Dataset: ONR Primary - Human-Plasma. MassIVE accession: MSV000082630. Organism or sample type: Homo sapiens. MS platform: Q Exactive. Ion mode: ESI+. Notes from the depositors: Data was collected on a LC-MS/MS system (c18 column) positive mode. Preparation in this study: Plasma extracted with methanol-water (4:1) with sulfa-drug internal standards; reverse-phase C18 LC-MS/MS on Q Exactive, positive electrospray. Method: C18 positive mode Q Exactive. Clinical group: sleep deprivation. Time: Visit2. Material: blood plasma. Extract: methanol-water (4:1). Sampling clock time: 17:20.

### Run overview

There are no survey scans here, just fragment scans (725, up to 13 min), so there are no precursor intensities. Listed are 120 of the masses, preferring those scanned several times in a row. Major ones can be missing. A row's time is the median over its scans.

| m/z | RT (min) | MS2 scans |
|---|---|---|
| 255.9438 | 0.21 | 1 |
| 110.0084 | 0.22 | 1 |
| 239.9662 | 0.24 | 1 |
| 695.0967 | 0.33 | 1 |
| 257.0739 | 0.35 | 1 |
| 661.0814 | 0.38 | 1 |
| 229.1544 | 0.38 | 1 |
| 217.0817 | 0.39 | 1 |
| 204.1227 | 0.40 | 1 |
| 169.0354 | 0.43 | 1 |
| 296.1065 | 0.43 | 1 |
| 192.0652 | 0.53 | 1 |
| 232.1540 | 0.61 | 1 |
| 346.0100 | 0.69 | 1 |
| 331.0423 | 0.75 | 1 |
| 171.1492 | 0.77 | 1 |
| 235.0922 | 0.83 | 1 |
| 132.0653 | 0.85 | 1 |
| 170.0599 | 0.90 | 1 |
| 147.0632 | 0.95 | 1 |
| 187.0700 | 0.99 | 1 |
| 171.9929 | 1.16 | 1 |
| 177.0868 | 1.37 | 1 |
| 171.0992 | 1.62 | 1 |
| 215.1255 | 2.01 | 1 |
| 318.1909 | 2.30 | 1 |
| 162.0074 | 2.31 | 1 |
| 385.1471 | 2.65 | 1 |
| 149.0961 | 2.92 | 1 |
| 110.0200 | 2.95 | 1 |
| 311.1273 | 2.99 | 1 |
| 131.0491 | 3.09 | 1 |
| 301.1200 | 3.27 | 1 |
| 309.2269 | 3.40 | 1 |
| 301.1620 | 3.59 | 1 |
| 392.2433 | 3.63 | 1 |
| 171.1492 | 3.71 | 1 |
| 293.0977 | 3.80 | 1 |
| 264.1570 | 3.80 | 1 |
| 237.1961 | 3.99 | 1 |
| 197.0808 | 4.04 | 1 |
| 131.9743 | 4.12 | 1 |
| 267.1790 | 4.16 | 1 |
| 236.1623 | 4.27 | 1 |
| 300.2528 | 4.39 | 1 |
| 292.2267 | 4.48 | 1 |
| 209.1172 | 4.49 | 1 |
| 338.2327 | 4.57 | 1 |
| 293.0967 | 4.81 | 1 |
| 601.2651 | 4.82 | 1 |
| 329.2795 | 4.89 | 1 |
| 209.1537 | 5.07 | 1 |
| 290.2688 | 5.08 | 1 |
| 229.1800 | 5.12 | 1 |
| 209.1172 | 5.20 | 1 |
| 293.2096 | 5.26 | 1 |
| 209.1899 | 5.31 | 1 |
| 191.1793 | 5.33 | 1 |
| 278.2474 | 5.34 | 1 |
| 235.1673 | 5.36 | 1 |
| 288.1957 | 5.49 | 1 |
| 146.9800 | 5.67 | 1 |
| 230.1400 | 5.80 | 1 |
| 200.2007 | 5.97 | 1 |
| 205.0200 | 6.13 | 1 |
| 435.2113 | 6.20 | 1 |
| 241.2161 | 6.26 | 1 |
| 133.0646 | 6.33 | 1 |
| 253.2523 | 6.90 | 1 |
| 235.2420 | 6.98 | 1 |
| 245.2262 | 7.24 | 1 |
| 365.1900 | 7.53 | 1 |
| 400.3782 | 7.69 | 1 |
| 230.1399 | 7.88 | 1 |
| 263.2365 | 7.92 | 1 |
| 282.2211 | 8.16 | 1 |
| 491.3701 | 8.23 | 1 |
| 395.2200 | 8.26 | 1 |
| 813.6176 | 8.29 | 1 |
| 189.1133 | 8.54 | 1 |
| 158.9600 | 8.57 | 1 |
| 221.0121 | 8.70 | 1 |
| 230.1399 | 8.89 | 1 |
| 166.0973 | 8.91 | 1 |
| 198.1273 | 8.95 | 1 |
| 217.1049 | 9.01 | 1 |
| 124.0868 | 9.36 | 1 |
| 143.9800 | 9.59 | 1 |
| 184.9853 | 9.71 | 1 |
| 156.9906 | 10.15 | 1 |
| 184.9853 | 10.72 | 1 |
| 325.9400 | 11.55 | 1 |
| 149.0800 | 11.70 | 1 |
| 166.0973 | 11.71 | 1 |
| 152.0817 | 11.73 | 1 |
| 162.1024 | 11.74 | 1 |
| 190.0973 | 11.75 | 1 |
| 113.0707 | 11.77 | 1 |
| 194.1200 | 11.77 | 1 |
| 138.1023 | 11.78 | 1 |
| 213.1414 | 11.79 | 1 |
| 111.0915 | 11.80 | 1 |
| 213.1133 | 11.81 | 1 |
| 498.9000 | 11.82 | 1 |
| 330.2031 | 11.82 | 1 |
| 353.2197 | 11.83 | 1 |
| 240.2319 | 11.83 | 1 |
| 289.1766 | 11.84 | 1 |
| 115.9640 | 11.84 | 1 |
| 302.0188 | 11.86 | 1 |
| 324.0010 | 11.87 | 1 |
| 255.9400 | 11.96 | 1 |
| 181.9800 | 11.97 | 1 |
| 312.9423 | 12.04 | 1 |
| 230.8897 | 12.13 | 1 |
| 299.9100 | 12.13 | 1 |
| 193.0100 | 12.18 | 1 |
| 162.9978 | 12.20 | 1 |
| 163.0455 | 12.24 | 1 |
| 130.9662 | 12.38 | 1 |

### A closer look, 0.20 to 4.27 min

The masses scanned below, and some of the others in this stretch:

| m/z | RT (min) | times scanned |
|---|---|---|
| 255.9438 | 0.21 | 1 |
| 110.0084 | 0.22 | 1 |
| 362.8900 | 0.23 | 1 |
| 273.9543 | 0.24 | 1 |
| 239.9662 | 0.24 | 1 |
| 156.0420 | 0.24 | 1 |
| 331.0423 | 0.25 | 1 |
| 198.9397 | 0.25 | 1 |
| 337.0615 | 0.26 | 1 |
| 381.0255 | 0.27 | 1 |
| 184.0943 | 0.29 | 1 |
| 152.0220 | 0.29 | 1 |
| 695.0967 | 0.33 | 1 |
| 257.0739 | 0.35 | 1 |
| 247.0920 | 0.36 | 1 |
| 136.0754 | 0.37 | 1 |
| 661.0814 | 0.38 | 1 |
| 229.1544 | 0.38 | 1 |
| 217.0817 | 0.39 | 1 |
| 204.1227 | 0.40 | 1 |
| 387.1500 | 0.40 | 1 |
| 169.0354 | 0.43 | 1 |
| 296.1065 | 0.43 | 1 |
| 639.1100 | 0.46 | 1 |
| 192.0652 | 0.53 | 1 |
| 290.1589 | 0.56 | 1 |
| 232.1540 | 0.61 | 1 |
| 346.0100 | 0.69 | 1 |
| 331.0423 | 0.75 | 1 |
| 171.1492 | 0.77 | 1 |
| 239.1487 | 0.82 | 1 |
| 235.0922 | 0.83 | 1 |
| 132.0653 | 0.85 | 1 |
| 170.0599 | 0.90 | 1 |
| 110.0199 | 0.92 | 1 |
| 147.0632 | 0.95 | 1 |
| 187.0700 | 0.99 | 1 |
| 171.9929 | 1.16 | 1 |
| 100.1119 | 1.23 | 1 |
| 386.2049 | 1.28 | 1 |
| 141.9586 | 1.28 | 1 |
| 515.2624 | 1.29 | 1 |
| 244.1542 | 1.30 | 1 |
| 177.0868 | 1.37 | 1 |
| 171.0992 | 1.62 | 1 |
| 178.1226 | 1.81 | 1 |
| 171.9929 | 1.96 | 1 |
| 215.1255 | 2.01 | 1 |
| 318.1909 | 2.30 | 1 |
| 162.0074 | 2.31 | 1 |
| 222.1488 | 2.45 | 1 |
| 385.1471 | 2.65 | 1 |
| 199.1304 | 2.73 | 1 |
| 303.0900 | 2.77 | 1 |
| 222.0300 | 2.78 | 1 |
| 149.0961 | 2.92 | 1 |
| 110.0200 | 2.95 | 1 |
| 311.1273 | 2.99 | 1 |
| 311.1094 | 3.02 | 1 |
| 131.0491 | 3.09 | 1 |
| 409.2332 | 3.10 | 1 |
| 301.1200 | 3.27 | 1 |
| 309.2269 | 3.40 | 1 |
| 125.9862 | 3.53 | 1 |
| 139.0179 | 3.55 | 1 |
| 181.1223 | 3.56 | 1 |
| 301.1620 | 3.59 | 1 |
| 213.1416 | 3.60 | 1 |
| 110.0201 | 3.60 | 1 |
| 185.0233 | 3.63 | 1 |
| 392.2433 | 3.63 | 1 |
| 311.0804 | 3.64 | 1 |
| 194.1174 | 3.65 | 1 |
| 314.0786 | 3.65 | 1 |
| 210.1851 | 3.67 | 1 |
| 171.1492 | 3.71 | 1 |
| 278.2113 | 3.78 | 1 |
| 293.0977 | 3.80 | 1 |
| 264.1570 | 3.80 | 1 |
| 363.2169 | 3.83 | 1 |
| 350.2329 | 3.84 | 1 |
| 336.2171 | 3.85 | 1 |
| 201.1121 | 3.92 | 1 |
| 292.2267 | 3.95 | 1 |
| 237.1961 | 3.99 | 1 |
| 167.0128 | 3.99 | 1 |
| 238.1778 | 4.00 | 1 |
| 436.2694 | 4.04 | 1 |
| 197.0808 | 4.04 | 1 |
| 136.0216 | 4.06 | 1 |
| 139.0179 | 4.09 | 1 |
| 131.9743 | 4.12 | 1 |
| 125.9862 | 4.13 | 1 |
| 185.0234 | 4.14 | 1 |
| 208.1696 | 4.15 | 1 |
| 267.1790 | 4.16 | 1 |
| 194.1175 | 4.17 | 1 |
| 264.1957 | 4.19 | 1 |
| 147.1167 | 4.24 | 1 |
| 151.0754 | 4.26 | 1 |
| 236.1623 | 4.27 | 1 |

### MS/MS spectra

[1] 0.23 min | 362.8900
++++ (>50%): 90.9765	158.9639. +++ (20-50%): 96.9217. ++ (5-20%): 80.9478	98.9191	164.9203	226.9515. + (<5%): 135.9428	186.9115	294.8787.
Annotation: Likely inorganic or metal-containing ion.

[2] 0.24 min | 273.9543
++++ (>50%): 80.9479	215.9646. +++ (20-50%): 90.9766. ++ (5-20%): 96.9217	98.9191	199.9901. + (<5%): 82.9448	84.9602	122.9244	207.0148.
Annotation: Likely inorganic or metal-containing ion.

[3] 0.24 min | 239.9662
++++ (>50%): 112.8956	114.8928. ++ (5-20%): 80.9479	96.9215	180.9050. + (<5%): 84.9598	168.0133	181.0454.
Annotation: Likely inorganic or metal-containing ion.

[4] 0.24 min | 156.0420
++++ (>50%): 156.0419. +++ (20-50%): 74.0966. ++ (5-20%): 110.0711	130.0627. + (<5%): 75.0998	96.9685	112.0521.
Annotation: Likely inorganic or metal-containing ion. This scan alone may not settle the call.

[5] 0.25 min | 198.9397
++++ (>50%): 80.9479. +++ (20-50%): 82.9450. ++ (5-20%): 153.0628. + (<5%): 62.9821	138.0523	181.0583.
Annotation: Likely inorganic or metal-containing ion.

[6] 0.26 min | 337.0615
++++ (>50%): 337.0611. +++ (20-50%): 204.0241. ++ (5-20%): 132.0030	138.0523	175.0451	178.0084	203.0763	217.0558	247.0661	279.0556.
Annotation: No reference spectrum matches. Candidate ion formulas, none certain: C16H14N2NaO3S+ 0.09.

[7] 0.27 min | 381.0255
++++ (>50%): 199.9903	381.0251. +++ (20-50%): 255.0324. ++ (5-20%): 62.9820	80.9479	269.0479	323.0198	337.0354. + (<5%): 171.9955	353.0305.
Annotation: Tentative composition C14H10ClF4N2O4+.
Assigned peaks:
  255.0324 C11H9ClFN2O2+ (C3HF3O2 lost)
  323.0198 C12H8ClF4N2O2+ (C2H2O2 lost)
  337.0354 C13H10ClF4N2O2+ (CO2 lost)
  353.0305 C13H10ClF4N2O3+ (CO lost)
  381.0251 C14H10ClF4N2O4+ (precursor)
Chance of each structure for C14H9ClF4N2O4 [M+H]+:
  flufenpyr, Cc1c(C(F)(F)F)cnn(-c2cc(OCC(=O)O)c(Cl)cc2F)c1=O: 23%
  none of these: 77%

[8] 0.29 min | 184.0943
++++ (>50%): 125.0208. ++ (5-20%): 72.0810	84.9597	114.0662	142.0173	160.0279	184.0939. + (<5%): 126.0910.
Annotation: [M+Na]+ of C7H15NO3; best candidate, uncertain: Carnitine, C[N+](C)(C)CC(O)CC(=O)O.
Assigned peaks:
  72.0810 C4H10N+ (C3H5NaO3 lost)
  125.0208 C4H6NaO3+ (C3H9N lost)
  184.0939 C7H15NNaO3+ (precursor)
Chance of each structure for C7H16NO3 [M+Na]+:
  Carnitine, C[N+](C)(C)CC(O)CC(=O)O: 63%
  none of these: 37%

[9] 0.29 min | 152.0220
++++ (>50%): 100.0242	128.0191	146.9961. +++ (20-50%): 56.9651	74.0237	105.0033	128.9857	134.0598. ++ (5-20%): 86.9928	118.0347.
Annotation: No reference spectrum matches. Formula: undetermined. Mass differences fit H2S to 118.0347. Small ions: 74.0237 C2H4NO2+.

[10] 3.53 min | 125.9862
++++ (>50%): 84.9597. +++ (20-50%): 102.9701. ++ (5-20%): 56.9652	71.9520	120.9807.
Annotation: Probably not a sample metabolite as such: calcium adduct ion, CaC3H4NO2+.

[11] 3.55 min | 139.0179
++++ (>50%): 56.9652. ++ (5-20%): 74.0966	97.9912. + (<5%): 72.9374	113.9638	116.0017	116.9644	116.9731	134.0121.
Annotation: Likely inorganic or metal-containing ion.

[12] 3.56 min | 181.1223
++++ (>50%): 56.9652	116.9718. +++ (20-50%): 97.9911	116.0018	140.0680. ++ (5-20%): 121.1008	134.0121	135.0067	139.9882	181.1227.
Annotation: Tentative composition C11H17O2+. Another ion of the same compound would help confirm this. Much of the strong signal is not assigned to this ion.

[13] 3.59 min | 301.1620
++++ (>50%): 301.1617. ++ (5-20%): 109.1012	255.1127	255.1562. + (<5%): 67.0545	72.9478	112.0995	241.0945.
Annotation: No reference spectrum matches. Formula: undetermined. Mass differences fit CH2O2 to 255.1562. Small ions: 109.1012 C8H13+, 67.0545 C5H7+.

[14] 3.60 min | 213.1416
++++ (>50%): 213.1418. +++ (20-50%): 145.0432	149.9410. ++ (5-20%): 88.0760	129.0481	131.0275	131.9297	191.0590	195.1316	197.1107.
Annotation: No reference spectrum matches. Formula: undetermined. Mass differences fit H2O to 195.1316.

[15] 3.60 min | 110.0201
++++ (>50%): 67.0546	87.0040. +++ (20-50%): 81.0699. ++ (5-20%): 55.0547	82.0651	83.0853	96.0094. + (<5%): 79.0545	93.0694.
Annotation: Likely inorganic or metal-containing ion. This scan alone may not settle the call.

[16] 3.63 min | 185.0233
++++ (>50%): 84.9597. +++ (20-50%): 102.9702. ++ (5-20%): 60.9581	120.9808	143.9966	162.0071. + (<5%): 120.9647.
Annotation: Probably not a sample metabolite as such: calcium adduct ion, CaC5H9N2O3+.

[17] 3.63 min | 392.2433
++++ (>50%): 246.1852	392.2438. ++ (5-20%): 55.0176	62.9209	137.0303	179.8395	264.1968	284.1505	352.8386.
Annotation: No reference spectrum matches. Formula: undetermined. Mass differences fit C6H10O4 to 246.1852. Small ions: 55.0176 C3H3O+.

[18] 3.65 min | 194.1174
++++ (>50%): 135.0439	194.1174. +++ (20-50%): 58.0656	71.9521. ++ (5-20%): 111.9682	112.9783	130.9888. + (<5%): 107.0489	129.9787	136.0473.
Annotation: C11H16NO2+; most likely C11H16NO2 as [M]+. No structure assigned.
Assigned peaks:
  58.0656 C3H8N+ (C8H8O2 lost)
  107.0489 C7H7O+ (C4H9NO lost)
  135.0439 C8H7O2+ (C3H9N lost)
  194.1174 C11H16NO2+ (precursor)
Chance of each structure for C11H16NO2 [M]+:
  (4-carboxyphenyl)methyl-trimethylazanium, C[N+](C)(C)Cc1ccc(C(=O)O)cc1: 48%
  (3-carboxyphenyl)methyl-trimethylazanium, C[N+](C)(C)Cc1cccc(C(=O)O)c1: 3%
  none of these: 49%

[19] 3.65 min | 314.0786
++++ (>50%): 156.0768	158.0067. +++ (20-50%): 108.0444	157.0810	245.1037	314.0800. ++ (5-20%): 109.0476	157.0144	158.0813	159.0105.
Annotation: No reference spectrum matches. Formula: undetermined. Small ions: 158.0813 C7H12NO3+, 156.0768 C6H10N3O2+, 108.0444 C6H6NO+.

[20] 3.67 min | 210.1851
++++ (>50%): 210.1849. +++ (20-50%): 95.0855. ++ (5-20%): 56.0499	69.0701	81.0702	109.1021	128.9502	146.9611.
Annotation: Tentative composition C13H24NO+.
Assigned peaks:
  56.0499 C3H6N+ (C10H18O lost)
  69.0701 C5H9+ (C8H15NO lost)
  81.0702 C6H9+ (C7H15NO lost)
  95.0855 C7H11+ (C6H13NO lost)
  210.1849 C13H24NO+ (precursor)
Chance of each structure for C13H23NO [M+H]+:
  3-[(1,7,7-trimethyl-2-bicyclo[2.2.1]heptanyl)oxy]azetidine, CC1(C)C2CCC1(C)C(OC1CNC1)C2: 11%
  N-prop-2-ynyldecanamide, C#CCNC(=O)CCCCCCCCC: 9%
  N-(1,7,7-trimethyl-2-bicyclo[2.2.1]heptanyl)oxetan-3-amine, CC1(C)C2CCC1(C)C(NC1COC1)C2: 9%
  none of these: 71%

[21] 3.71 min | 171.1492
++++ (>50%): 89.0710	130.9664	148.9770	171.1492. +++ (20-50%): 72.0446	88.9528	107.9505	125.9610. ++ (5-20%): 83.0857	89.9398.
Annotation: Tentative composition C9H19N2O+. Much of the strong signal is not assigned to this ion.

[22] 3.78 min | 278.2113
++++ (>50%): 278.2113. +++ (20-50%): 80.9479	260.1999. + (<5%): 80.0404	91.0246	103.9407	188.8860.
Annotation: The ion is C17H28NO2+.

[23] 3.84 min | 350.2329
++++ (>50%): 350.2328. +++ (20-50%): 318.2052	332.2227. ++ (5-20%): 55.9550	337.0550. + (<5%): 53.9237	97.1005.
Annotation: C20H32NO4+; most likely C20H31NO4 as [M+H]+. No structure assigned.
Assigned peaks:
  97.1005 C7H13+
  318.2052 C19H28NO3+ (CH4O lost)
  332.2227 C20H30NO3+ (H2O lost)
  350.2328 C20H32NO4+ (precursor)

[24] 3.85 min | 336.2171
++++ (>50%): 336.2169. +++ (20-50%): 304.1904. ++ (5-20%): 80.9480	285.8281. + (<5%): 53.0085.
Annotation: Tentative composition C19H30NO4+.
Assigned peaks:
  304.1904 C18H26NO3+ (CH4O lost)
  336.2169 C19H30NO4+ (precursor)
Chance of each structure for C19H29NO4 [M+H]+:
  CCCC(=O)C1=C(N2CCCCC2)CC(C)(C)C(C(=O)OC)C1=O: 27%
  none of these: 73%

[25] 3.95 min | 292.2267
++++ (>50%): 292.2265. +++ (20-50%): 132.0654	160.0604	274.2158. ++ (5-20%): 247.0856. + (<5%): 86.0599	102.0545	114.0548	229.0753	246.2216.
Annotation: Tentative composition C18H30NO2+.

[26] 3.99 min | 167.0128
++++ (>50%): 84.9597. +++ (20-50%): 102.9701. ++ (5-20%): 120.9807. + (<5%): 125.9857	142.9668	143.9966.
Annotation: Likely inorganic or metal-containing ion.

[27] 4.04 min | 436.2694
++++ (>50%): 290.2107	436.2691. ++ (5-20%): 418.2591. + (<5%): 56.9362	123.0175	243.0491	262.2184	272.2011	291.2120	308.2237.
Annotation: The ion is C24H38NO6+. This scan alone may not settle the call.
Assigned peaks:
  272.2011 C18H26NO+ (C6H12O5 lost)
  290.2107 C18H28NO2+ (C6H10O4 lost)
  418.2591 C24H36NO5+ (H2O lost)
  436.2691 C24H38NO6+ (precursor)

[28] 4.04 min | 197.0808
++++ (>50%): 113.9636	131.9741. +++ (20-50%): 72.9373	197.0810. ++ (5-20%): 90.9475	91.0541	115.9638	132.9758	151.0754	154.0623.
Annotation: C10H13O4+; most likely C10H12O4 as [M+H]+. No structure assigned. Much of the strong signal is not assigned to this ion.

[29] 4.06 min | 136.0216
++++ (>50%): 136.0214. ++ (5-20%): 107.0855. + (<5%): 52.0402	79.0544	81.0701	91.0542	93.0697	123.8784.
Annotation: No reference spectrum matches. Formula: undetermined.

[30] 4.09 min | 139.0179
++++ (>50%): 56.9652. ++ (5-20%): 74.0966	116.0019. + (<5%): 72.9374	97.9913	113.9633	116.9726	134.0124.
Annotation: Likely inorganic or metal-containing ion.

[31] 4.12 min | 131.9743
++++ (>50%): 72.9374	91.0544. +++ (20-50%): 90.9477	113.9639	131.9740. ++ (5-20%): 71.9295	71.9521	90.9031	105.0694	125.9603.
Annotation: Likely inorganic or metal-containing ion.

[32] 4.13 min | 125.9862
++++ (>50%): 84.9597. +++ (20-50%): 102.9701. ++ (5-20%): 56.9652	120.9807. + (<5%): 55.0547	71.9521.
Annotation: Probably not a sample metabolite as such: calcium adduct ion, CaC3H4NO2+.

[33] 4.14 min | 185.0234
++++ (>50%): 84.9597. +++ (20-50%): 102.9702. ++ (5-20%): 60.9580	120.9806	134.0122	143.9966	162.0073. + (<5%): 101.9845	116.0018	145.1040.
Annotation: Probably not a sample metabolite as such: calcium adduct ion, CaC5H9N2O3+.

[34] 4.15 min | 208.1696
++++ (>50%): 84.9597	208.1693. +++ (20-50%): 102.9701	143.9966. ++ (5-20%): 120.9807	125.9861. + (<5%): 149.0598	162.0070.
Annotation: Tentative composition C13H22NO+. This scan alone may not settle the call. Much of the strong signal is not assigned to this ion.

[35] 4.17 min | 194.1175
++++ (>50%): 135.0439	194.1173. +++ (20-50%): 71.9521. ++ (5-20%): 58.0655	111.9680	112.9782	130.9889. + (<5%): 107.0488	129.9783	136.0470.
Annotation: C11H16NO2+; most likely C11H16NO2 as [M]+. No structure assigned.
Assigned peaks:
  58.0655 C3H8N+ (C8H8O2 lost)
  107.0488 C7H7O+ (C4H9NO lost)
  135.0439 C8H7O2+ (C3H9N lost)
  194.1173 C11H16NO2+ (precursor)
Chance of each structure for C11H16NO2 [M]+:
  (4-carboxyphenyl)methyl-trimethylazanium, C[N+](C)(C)Cc1ccc(C(=O)O)cc1: 48%
  (3-carboxyphenyl)methyl-trimethylazanium, C[N+](C)(C)Cc1cccc(C(=O)O)c1: 3%
  none of these: 49%

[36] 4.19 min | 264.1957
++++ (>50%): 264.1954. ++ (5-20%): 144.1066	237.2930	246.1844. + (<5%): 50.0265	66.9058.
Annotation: C16H26NO2+; most likely C16H25NO2 as [M+H]+. No structure assigned.

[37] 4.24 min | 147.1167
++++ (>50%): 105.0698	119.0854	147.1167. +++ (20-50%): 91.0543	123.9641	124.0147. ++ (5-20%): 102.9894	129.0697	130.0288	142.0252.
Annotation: Tentative composition C11H15+. This scan alone may not settle the call.
Assigned peaks:
  91.0543 C7H7+ (C4H8 lost)
  105.0698 C8H9+ (C3H6 lost)
  119.0854 C9H11+ (C2H4 lost)
  147.1167 C11H15+ (precursor)

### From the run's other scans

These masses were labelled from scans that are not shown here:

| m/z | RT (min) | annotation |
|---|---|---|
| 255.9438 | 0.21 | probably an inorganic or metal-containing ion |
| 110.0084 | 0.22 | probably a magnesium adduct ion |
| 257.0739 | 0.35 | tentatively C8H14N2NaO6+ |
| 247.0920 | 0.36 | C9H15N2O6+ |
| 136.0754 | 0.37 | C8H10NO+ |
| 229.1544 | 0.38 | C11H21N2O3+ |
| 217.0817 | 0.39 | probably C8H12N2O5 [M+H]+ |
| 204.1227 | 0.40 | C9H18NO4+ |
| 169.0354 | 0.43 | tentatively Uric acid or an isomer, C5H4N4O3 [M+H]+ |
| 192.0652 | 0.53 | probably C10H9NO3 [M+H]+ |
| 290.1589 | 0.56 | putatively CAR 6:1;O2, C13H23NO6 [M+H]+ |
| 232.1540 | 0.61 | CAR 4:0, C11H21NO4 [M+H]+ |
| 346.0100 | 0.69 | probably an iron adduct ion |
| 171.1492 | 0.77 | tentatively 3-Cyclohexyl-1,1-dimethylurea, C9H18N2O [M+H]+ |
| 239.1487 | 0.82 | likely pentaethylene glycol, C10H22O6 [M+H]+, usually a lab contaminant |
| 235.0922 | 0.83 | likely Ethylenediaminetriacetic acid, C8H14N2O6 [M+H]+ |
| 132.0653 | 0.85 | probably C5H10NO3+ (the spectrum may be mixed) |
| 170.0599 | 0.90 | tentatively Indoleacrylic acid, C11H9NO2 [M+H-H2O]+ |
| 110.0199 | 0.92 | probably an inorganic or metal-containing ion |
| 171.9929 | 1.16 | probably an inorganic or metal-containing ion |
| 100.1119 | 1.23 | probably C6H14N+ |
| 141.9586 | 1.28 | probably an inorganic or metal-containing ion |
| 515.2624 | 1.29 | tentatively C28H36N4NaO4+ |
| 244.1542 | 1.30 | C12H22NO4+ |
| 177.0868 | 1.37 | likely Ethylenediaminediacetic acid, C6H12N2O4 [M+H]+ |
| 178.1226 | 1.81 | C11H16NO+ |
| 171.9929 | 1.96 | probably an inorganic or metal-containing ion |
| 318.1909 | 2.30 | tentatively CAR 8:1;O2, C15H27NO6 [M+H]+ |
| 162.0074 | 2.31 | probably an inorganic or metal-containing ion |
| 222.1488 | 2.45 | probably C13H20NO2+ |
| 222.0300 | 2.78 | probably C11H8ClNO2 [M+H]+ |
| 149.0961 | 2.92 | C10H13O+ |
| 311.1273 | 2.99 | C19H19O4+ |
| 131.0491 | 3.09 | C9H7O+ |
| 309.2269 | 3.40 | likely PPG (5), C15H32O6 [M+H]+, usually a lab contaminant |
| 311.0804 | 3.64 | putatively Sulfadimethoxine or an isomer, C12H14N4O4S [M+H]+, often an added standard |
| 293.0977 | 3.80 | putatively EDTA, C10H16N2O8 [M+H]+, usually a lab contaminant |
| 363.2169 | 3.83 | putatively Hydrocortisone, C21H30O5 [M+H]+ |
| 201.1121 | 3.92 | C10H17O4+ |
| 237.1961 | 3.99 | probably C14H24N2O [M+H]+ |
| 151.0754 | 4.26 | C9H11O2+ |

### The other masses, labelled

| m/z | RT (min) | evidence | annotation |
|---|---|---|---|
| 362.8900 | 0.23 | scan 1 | probably an inorganic or metal-containing ion |
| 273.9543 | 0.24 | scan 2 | probably an inorganic or metal-containing ion |
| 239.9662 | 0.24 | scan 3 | probably an inorganic or metal-containing ion |
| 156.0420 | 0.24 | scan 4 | probably an inorganic or metal-containing ion |
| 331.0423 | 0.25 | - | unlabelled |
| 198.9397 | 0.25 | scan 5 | probably an inorganic or metal-containing ion |
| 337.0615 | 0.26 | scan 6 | unlabelled |
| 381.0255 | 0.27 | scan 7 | tentatively C14H10ClF4N2O4+ |
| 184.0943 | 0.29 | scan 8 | tentatively Carnitine, C7H15NO3 [M+Na]+ |
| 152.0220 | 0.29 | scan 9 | unlabelled |
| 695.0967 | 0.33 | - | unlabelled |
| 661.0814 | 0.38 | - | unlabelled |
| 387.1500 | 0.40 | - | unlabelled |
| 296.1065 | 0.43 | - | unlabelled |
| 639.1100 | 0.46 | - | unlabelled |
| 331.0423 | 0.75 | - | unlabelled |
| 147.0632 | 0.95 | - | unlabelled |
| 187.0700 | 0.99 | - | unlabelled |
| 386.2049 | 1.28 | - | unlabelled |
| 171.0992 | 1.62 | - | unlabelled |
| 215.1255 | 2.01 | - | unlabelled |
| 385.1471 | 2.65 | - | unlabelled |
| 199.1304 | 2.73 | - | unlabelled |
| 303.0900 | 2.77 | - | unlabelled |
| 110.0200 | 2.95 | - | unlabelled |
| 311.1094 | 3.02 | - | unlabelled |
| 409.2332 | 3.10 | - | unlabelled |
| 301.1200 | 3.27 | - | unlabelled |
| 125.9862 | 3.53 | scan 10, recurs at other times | probably a calcium adduct ion (perhaps background, or a peak's tail) |
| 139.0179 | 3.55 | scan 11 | probably an inorganic or metal-containing ion |
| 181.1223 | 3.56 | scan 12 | tentatively C11H17O2+ (the spectrum may be mixed) |
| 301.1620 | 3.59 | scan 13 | unlabelled |
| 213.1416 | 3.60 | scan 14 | unlabelled |
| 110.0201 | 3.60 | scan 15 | probably an inorganic or metal-containing ion |
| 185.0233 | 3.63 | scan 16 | probably a calcium adduct ion |
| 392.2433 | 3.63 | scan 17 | unlabelled |
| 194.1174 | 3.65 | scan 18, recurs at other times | probably C11H16NO2 [M]+ (perhaps background, or a peak's tail) |
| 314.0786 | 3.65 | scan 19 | unlabelled |
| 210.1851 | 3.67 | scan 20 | tentatively C13H24NO+ |
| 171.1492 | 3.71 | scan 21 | tentatively C9H19N2O+ (the spectrum may be mixed) |
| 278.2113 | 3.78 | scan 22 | probably C17H28NO2+ |
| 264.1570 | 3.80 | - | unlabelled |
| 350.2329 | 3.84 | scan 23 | probably C20H31NO4 [M+H]+ |
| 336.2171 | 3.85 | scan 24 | tentatively C19H30NO4+ |
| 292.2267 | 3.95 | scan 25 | tentatively C18H30NO2+ |
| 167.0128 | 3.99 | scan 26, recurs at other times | probably an inorganic or metal-containing ion (perhaps background, or a peak's tail) |
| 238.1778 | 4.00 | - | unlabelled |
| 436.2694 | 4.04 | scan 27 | probably C24H38NO6+ |
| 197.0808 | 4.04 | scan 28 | probably C10H12O4 [M+H]+ (the spectrum may be mixed) |
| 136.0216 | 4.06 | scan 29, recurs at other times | unlabelled (perhaps background, or a peak's tail) |
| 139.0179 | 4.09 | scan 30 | probably an inorganic or metal-containing ion |
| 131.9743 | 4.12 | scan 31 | probably an inorganic or metal-containing ion |
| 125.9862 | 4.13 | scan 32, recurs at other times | probably a calcium adduct ion (perhaps background, or a peak's tail) |
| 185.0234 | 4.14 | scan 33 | probably a calcium adduct ion |
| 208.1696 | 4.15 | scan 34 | tentatively C13H22NO+ (the spectrum may be mixed) |
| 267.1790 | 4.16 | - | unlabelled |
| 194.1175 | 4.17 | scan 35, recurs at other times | probably C11H16NO2 [M]+ (perhaps background, or a peak's tail) |
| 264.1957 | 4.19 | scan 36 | probably C16H25NO2 [M+H]+ |
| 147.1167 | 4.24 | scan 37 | tentatively C11H15+ |
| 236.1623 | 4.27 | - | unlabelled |